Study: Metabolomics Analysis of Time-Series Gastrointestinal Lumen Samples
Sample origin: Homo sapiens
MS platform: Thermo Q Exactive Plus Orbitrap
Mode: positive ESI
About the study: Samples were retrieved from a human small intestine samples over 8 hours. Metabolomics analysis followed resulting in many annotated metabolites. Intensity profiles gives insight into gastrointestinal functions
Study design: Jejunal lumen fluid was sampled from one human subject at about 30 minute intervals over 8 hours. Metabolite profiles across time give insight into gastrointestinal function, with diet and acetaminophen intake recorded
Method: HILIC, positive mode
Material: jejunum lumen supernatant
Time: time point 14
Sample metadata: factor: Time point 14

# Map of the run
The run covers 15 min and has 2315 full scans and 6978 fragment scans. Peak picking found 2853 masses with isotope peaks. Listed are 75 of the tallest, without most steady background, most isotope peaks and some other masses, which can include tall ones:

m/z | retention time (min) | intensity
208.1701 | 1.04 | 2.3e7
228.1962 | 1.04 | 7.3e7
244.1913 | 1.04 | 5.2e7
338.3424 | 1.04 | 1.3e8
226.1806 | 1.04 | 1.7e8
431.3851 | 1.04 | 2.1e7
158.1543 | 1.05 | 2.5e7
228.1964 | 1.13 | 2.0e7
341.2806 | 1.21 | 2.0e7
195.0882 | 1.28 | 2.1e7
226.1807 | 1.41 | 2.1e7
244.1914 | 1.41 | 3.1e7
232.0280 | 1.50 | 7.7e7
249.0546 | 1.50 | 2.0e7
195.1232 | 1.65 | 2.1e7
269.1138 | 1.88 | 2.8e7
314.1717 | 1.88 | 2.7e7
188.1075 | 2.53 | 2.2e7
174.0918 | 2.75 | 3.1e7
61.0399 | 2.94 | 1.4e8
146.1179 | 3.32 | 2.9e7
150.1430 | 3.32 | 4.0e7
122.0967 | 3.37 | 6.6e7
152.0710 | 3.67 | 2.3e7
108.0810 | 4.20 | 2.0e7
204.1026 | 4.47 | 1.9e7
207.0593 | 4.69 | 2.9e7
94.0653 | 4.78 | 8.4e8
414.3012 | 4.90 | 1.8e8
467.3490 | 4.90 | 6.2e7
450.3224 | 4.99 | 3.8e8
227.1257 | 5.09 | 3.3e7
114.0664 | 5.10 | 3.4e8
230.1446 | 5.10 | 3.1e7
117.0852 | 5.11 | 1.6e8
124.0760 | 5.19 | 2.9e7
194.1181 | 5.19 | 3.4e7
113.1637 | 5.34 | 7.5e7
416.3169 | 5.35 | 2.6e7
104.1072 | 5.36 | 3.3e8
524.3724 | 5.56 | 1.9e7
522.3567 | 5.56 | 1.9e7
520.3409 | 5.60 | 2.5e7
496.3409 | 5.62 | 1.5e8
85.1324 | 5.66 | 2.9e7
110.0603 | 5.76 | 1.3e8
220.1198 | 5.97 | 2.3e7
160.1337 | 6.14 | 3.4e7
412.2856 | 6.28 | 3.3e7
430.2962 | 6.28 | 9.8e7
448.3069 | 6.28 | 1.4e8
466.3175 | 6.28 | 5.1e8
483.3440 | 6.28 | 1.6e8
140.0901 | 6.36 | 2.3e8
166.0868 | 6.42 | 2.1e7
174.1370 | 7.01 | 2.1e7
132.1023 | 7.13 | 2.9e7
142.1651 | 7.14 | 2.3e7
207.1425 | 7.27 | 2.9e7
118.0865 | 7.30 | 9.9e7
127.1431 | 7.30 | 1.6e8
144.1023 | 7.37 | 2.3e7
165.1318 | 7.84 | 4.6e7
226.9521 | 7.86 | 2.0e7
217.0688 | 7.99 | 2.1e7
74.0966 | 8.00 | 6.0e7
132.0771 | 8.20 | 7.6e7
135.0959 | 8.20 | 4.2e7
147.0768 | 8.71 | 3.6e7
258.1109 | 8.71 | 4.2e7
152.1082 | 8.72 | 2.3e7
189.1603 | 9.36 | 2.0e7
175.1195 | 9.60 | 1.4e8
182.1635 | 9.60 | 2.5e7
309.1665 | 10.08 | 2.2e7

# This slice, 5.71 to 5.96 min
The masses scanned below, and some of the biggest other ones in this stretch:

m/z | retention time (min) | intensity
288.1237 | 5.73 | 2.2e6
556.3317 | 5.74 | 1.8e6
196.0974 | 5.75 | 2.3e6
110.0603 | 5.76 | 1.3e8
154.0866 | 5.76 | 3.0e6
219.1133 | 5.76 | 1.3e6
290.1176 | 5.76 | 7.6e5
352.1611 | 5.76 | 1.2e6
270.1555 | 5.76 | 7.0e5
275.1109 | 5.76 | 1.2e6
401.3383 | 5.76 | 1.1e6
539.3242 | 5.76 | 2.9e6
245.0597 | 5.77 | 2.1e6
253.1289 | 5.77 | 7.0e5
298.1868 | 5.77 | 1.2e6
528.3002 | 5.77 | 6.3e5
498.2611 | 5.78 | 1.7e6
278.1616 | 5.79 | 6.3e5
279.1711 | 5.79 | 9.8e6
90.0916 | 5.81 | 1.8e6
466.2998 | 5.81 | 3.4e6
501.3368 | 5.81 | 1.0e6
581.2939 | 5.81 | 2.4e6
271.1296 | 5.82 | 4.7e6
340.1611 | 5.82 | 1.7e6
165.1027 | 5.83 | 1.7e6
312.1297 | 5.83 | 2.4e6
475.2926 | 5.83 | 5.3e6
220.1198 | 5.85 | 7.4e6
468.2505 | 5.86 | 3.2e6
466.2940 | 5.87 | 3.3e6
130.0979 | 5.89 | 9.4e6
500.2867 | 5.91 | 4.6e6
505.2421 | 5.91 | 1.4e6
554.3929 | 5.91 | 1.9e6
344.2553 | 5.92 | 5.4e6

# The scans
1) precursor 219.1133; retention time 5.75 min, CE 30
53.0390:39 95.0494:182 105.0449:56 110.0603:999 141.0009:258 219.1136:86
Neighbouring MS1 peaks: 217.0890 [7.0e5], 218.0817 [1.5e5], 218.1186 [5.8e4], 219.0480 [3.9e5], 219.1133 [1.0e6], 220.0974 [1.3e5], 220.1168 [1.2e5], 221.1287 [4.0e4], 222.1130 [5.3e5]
The ion is C12H15N2O2+. (p = 0.99).
Peak assignments: 219.1136: C12H15N2O2+ (precursor); 110.0603: C6H8NO+; 105.0449: C6H5N2+; 95.0494: C6H7O+

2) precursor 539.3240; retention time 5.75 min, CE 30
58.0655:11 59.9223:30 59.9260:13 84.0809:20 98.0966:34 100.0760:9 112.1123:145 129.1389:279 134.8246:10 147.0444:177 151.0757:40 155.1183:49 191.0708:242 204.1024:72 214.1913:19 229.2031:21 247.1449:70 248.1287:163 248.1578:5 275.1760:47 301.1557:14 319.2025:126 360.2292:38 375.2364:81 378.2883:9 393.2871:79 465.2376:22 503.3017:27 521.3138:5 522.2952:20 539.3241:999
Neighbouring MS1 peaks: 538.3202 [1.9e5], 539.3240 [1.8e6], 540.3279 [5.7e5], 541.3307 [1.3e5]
C30H43N4O5+; most likely C30H42N4O5 as [M+H]+. No structure assigned. (p = 0.97).
Possible structures for C30H42N4O5 [M+H]+ (probability): COc1ccc(C=CC(=O)N2CCCCNCCCNC(c3ccc(O)cc3)CC(=O)NCCC2)cc1OC (in silico), p=13%; other, p=87%
Peak assignments: 539.3241: C30H43N4O5+ (precursor); 503.3017: C30H39N4O3+ loss of 2 H2O; 393.2871: C21H37N4O3+; 360.2292: C20H30N3O3+; 319.2025: C18H27N2O3+; 301.1557: C17H21N2O3+; 275.1760: C16H23N2O2+; 248.1287: C14H18NO3+; 247.1449: C14H19N2O2+; 229.2031: C11H25N4O+; 214.1913: C11H24N3O+; 204.1024: C12H14NO2+; 191.0708: C11H11O3+; 155.1183: C8H15N2O+; 151.0757: C9H11O2+; 147.0444: C9H7O2+; 129.1389: C7H17N2+; 112.1123: C7H14N+; 98.0966: C6H12N+; 84.0809: C5H10N+

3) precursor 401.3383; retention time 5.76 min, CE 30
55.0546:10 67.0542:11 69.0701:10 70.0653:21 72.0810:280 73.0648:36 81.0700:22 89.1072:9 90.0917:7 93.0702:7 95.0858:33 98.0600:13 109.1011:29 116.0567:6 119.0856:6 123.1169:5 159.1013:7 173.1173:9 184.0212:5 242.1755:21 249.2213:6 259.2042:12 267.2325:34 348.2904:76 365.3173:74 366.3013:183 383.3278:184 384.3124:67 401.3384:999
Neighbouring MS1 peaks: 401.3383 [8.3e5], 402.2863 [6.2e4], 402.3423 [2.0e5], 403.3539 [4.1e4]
C22H45N2O4+; most likely C22H44N2O4 as [M+H]+. No structure assigned. (p = 0.97).
Peak assignments: 401.3384: C22H45N2O4+ (precursor); 384.3124: C22H42NO4+ loss of NH3; 383.3278: C22H43N2O3+ loss of H2O; 366.3013: C22H40NO3+ loss of H2O + NH3; 365.3173: C22H41N2O2+ loss of 2 H2O; 348.2904: C22H38NO2+ loss of 2 H2O + NH3; 267.2325: C17H31O2+; 242.1755: C13H24NO3+; 109.1011: C8H13+; 98.0600: C5H8NO+; 95.0858: C7H11+; 81.0700: C6H9+; 73.0648: C4H9O+; 72.0810: C4H10N+; 70.0653: C4H8N+; 67.0542: C5H7+

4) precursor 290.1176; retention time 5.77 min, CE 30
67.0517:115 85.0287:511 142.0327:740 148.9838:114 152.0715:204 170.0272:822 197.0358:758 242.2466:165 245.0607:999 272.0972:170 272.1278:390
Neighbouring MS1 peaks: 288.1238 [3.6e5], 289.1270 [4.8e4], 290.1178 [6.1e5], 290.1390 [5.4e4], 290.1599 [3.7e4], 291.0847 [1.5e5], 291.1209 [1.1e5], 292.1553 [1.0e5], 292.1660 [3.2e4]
Neutral losses: C2H7N to 245.0607. Low-mass fragments fit 152.0715 C8H10NO2+, 85.0287 C4H5O2+. Formula: undetermined. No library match.

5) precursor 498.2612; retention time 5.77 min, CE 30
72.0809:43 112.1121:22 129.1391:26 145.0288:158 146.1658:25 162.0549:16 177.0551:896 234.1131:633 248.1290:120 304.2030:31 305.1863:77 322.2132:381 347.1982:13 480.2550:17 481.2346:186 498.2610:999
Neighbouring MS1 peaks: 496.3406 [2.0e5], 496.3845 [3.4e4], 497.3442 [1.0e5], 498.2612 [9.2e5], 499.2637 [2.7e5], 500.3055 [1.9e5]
The ion is C27H36N3O6+. (p = 1.00).
Peak assignments: 498.2610: C27H36N3O6+ (precursor); 481.2346: C27H33N2O6+ loss of NH3; 322.2132: C17H28N3O3+; 305.1863: C17H25N2O3+; 248.1290: C14H18NO3+; 234.1131: C13H16NO3+; 177.0551: C10H9O3+; 145.0288: C9H5O2+; 72.0809: C4H10N+

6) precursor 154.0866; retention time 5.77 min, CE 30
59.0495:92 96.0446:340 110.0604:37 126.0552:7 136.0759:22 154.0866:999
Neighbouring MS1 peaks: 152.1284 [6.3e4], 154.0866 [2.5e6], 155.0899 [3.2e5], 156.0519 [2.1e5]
The ion is C8H12NO2+. (p = 1.00).
Peak assignments: 154.0866: C8H12NO2+ (precursor); 136.0759: C8H10NO+ loss of H2O; 110.0604: C6H8NO+ loss of C2H4O; 96.0446: C5H6NO+ loss of C3H6O; 59.0495: C3H7O+ loss of C5H5NO

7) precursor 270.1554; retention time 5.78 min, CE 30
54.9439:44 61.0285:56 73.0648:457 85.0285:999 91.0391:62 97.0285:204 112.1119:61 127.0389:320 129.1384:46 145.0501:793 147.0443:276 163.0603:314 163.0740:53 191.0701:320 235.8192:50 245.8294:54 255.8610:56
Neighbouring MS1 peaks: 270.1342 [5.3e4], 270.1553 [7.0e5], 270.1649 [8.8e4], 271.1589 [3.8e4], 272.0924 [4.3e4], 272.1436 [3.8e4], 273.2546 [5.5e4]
C10H24NO7+; most likely C10H20O7 as [M+NH4]+. No structure assigned. (p = 0.96).
Possible structures for C10H20O7 [M+NH4]+ (probability): 2,3-Butanediol glucoside, CC(O)C(C)OC1OC(CO)C(O)C(O)C1O, p=8%; 2-(3-hydroxybutoxy)-6-(hydroxymethyl)oxane-3,4,5-triol, CC(O)CCOC1OC(CO)C(O)C(O)C1O, p=5%; other, p=87%
Peak assignments: 147.0443: C9H7O2+; 145.0501: C6H9O4+; 127.0389: C6H7O3+; 97.0285: C5H5O2+; 91.0391: C3H7O3+; 85.0285: C4H5O2+; 73.0648: C4H9O+; 61.0285: C2H5O2+

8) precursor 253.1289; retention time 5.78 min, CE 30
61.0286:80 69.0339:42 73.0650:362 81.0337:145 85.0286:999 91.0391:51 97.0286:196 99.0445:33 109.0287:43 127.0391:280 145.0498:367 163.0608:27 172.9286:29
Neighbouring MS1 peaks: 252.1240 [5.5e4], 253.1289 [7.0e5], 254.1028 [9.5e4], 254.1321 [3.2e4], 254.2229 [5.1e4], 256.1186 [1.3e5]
Appears at about the same time as scan 7, and together they fit one molecule, C10H20O7, as [M+NH4]+ there and [M+H]+ here. So this ion is probably C10H21O7+.
Peak assignments: 127.0391: C6H7O3+; 109.0287: C6H5O2+; 97.0286: C5H5O2+; 91.0391: C3H7O3+; 85.0286: C4H5O2+; 81.0337: C5H5O+; 73.0650: C4H9O+; 69.0339: C4H5O+; 61.0286: C2H5O2+

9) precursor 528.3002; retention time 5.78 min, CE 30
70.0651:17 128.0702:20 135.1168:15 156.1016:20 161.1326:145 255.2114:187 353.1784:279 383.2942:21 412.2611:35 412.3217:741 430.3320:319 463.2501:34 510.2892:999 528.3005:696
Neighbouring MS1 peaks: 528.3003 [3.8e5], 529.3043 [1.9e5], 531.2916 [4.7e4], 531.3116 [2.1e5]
C27H46NO7S+; most likely C27H45NO7S as [M+H]+. No structure assigned. (p = 0.97). Likely class: Steroids and steroid derivatives.
Peak assignments: 528.3005: C27H46NO7S+ (precursor); 510.2892: C27H44NO6S+ loss of H2O; 430.3320: C27H44NO3+ loss of H2O4S; 353.1784: C19H29O4S+; 255.2114: C19H27+; 161.1326: C12H17+

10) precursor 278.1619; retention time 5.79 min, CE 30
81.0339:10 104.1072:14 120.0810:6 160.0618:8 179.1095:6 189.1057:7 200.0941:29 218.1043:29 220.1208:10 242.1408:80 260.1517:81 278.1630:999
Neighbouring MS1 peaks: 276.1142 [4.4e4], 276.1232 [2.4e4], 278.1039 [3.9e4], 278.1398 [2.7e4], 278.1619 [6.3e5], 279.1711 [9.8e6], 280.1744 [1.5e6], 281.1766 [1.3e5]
Level 4: C13H19N5O2 | [M+H]+.
Peak assignments: 278.1630: C13H20N5O2+ (precursor); 260.1517: C13H18N5O+ loss of H2O; 242.1408: C13H16N5+ loss of 2 H2O; 220.1208: C10H14N5O+ loss of C3H6O; 218.1043: C10H12N5O+ loss of C3H8O; 200.0941: C10H10N5+; 160.0618: C7H6N5+; 120.0810: C8H10N+; 104.1072: C5H14NO+; 81.0339: C5H5O+

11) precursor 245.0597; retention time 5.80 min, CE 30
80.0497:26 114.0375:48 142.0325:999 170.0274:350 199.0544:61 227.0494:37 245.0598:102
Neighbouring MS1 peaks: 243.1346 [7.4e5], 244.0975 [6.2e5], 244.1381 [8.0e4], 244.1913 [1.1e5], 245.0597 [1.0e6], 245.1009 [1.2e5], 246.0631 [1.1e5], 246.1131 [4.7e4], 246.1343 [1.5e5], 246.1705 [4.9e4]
The ion is C9H13N2O4S+. (p = 1.00).
Peak assignments: 245.0598: C9H13N2O4S+ (precursor); 199.0544: C8H11N2O2S+ loss of CH2O2; 170.0274: C7H8NO2S+ loss of C2H5NO2; 142.0325: C6H8NOS+; 114.0375: C5H8NS+

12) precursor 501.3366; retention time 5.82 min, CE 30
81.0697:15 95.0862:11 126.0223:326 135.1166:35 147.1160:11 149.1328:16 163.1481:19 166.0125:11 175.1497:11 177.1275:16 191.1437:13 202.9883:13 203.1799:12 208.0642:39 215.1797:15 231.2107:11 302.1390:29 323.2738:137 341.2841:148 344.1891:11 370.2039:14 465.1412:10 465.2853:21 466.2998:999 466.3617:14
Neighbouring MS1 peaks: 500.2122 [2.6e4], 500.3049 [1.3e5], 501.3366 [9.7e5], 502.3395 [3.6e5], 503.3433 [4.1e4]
Taurolithocholic acid, CC(CCC(=O)NCCS(=O)(=O)O)C1CCC2C3CCC4CC(O)CCC4(C)C3CCC12C or a close isomer (C26H45NO5S, [M+NH4]+). (p = 0.97).
Possible structures for C26H45NO5S [M+NH4]+ (probability): Taurolithocholic acid, CC(CCC(=O)NCCS(=O)(=O)O)C1CCC2C3CCC4CC(O)CCC4(C)C3CCC12C, p=37%; other, p=63%
Peak assignments: 466.2998: C26H44NO4S+ loss of H2O + NH3; 341.2841: C24H37O+; 323.2738: C24H35+; 126.0223: C2H8NO3S+

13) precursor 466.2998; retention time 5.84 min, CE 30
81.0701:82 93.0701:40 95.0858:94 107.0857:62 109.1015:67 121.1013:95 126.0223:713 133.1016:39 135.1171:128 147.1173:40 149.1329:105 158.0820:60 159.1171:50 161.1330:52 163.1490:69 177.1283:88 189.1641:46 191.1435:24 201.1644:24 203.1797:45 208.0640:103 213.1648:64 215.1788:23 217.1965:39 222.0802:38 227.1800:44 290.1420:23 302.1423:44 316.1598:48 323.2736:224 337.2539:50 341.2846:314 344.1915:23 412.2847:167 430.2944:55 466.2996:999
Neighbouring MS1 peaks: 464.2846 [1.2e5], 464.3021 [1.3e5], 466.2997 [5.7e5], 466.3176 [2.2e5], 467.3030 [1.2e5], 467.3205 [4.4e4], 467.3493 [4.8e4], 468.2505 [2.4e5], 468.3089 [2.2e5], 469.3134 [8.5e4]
Comes out with scan 12, and the two masses fit one molecule, C26H45NO5S, as [M+NH4]+ there and [M+H-H2O]+ here. That would make the ion C26H44NO4S+.
Peak assignments: 466.2996: C26H44NO4S+ (precursor); 412.2847: C26H38NO3+; 341.2846: C24H37O+; 337.2539: C24H33O+; 323.2736: C24H35+; 302.1423: C14H24NO4S+; 227.1800: C17H23+; 222.0802: C8H16NO4S+; 217.1965: C16H25+; 213.1648: C16H21+; 208.0640: C7H14NO4S+; 203.1797: C15H23+; 189.1641: C14H21+; 177.1283: C12H17O+; 163.1490: C12H19+; 161.1330: C12H17+; 159.1171: C12H15+; 158.0820: C7H12NO3+; 149.1329: C11H17+; 147.1173: C11H15+; 135.1171: C10H15+; 133.1016: C10H13+; 126.0223: C2H8NO3S+; 121.1013: C9H13+; 109.1015: C8H13+; 107.0857: C8H11+; 95.0858: C7H11+; 93.0701: C7H9+; 81.0701: C6H9+

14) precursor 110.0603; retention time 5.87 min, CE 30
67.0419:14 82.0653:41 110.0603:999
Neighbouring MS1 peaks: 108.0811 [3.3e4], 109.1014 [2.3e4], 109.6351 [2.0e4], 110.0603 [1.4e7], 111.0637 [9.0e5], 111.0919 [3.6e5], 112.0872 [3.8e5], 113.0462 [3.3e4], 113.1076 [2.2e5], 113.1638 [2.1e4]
C6H8NO+; most likely C6H7NO as [M+H]+. No structure assigned. (p = 0.86).
Possible structures for C6H7NO [M+H]+ (probability): Cn1cccc1C=O, p=18%; 3-Hydroxy-2-methylpyridine, Cc1ncccc1O, p=7%; 6-Methyl-3-hydroxypyridine, Cc1ccc(O)cn1, p=5%; other, p=70%
Peak assignments: 110.0603: C6H8NO+ (precursor); 82.0653: C5H8N+ loss of CO

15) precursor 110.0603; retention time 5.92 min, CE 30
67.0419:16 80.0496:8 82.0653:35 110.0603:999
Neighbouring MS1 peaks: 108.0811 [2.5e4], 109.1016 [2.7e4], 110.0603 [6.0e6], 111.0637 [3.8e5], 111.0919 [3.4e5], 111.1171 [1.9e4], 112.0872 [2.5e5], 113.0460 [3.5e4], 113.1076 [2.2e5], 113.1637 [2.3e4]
C6H8NO+; most likely C6H7NO as [M+H]+. No structure assigned. (p = 0.86).
Possible structures for C6H7NO [M+H]+ (probability): Cn1cccc1C=O, p=43%; 3-Hydroxy-2-methylpyridine, Cc1ncccc1O, p=10%; 6-Methyl-3-hydroxypyridine, Cc1ccc(O)cn1, p=3%; other, p=44%
Peak assignments: 110.0603: C6H8NO+ (precursor); 82.0653: C5H8N+ loss of CO; 80.0496: C5H6N+ loss of CH2O

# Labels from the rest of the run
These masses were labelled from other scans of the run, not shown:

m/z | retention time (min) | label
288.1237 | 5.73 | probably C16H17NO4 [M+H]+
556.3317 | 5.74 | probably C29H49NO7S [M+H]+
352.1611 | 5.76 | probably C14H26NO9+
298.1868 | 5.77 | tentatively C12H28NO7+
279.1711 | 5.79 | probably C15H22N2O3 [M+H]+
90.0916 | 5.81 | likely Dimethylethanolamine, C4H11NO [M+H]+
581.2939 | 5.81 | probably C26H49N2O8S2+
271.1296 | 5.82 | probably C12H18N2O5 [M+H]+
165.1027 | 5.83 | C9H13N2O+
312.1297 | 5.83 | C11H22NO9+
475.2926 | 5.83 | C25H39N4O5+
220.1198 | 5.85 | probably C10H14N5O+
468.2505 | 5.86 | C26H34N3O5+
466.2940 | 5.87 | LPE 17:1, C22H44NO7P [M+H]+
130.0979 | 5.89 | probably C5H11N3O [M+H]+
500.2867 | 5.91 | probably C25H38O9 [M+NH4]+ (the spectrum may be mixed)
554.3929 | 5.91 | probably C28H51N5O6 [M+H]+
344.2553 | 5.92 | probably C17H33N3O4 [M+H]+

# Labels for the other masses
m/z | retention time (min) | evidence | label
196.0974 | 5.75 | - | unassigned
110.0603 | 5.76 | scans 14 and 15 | probably C6H7NO [M+H]+
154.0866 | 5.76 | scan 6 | C8H12NO2+
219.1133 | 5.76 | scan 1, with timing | probably [2M+H]+ of the molecule that gives 110.0603 (C6H7NO)
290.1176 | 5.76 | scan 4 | unassigned
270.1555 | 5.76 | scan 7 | probably C10H20O7 [M+NH4]+
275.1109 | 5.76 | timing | probably [M+Na]+ of the molecule that gives 270.1555 (C10H20O7)
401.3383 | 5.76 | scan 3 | probably C22H44N2O4 [M+H]+
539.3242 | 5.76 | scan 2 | probably C30H42N4O5 [M+H]+
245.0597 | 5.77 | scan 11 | C9H13N2O4S+
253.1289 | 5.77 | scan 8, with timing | probably [M+H]+ of the molecule that gives 270.1555 (C10H20O7)
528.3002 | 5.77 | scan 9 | probably C27H45NO7S [M+H]+
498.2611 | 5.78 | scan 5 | C27H36N3O6+
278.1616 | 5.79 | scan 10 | probably C13H19N5O2 [M+H]+
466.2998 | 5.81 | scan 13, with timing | probably [M+H-H2O]+ of the molecule that gives 501.3368 (Taurolithocholic acid or an isomer)
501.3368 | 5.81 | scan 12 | Taurolithocholic acid or an isomer, C26H45NO5S [M+NH4]+
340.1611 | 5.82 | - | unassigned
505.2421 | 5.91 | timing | probably [M+Na]+ of the molecule that gives 500.2867 (C25H38O9)

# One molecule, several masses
- At 5.76 min, 2 masses probably come from one molecule, C6H7NO: 110.0603 [M+H]+ and 219.1133 [2M+H]+.
- At 5.76 min, 3 masses probably come from one molecule, C10H20O7: 270.1555 [M+NH4]+, 253.1289 [M+H]+ and 275.1109 [M+Na]+.
- At 5.81 min, 2 masses probably come from one molecule, Taurolithocholic acid or an isomer (C26H45NO5S): 501.3368 [M+NH4]+ and 466.2998 [M+H-H2O]+.
- At 5.91 min, 2 masses probably come from one molecule, C25H38O9: 500.2867 [M+NH4]+ and 505.2421 [M+Na]+.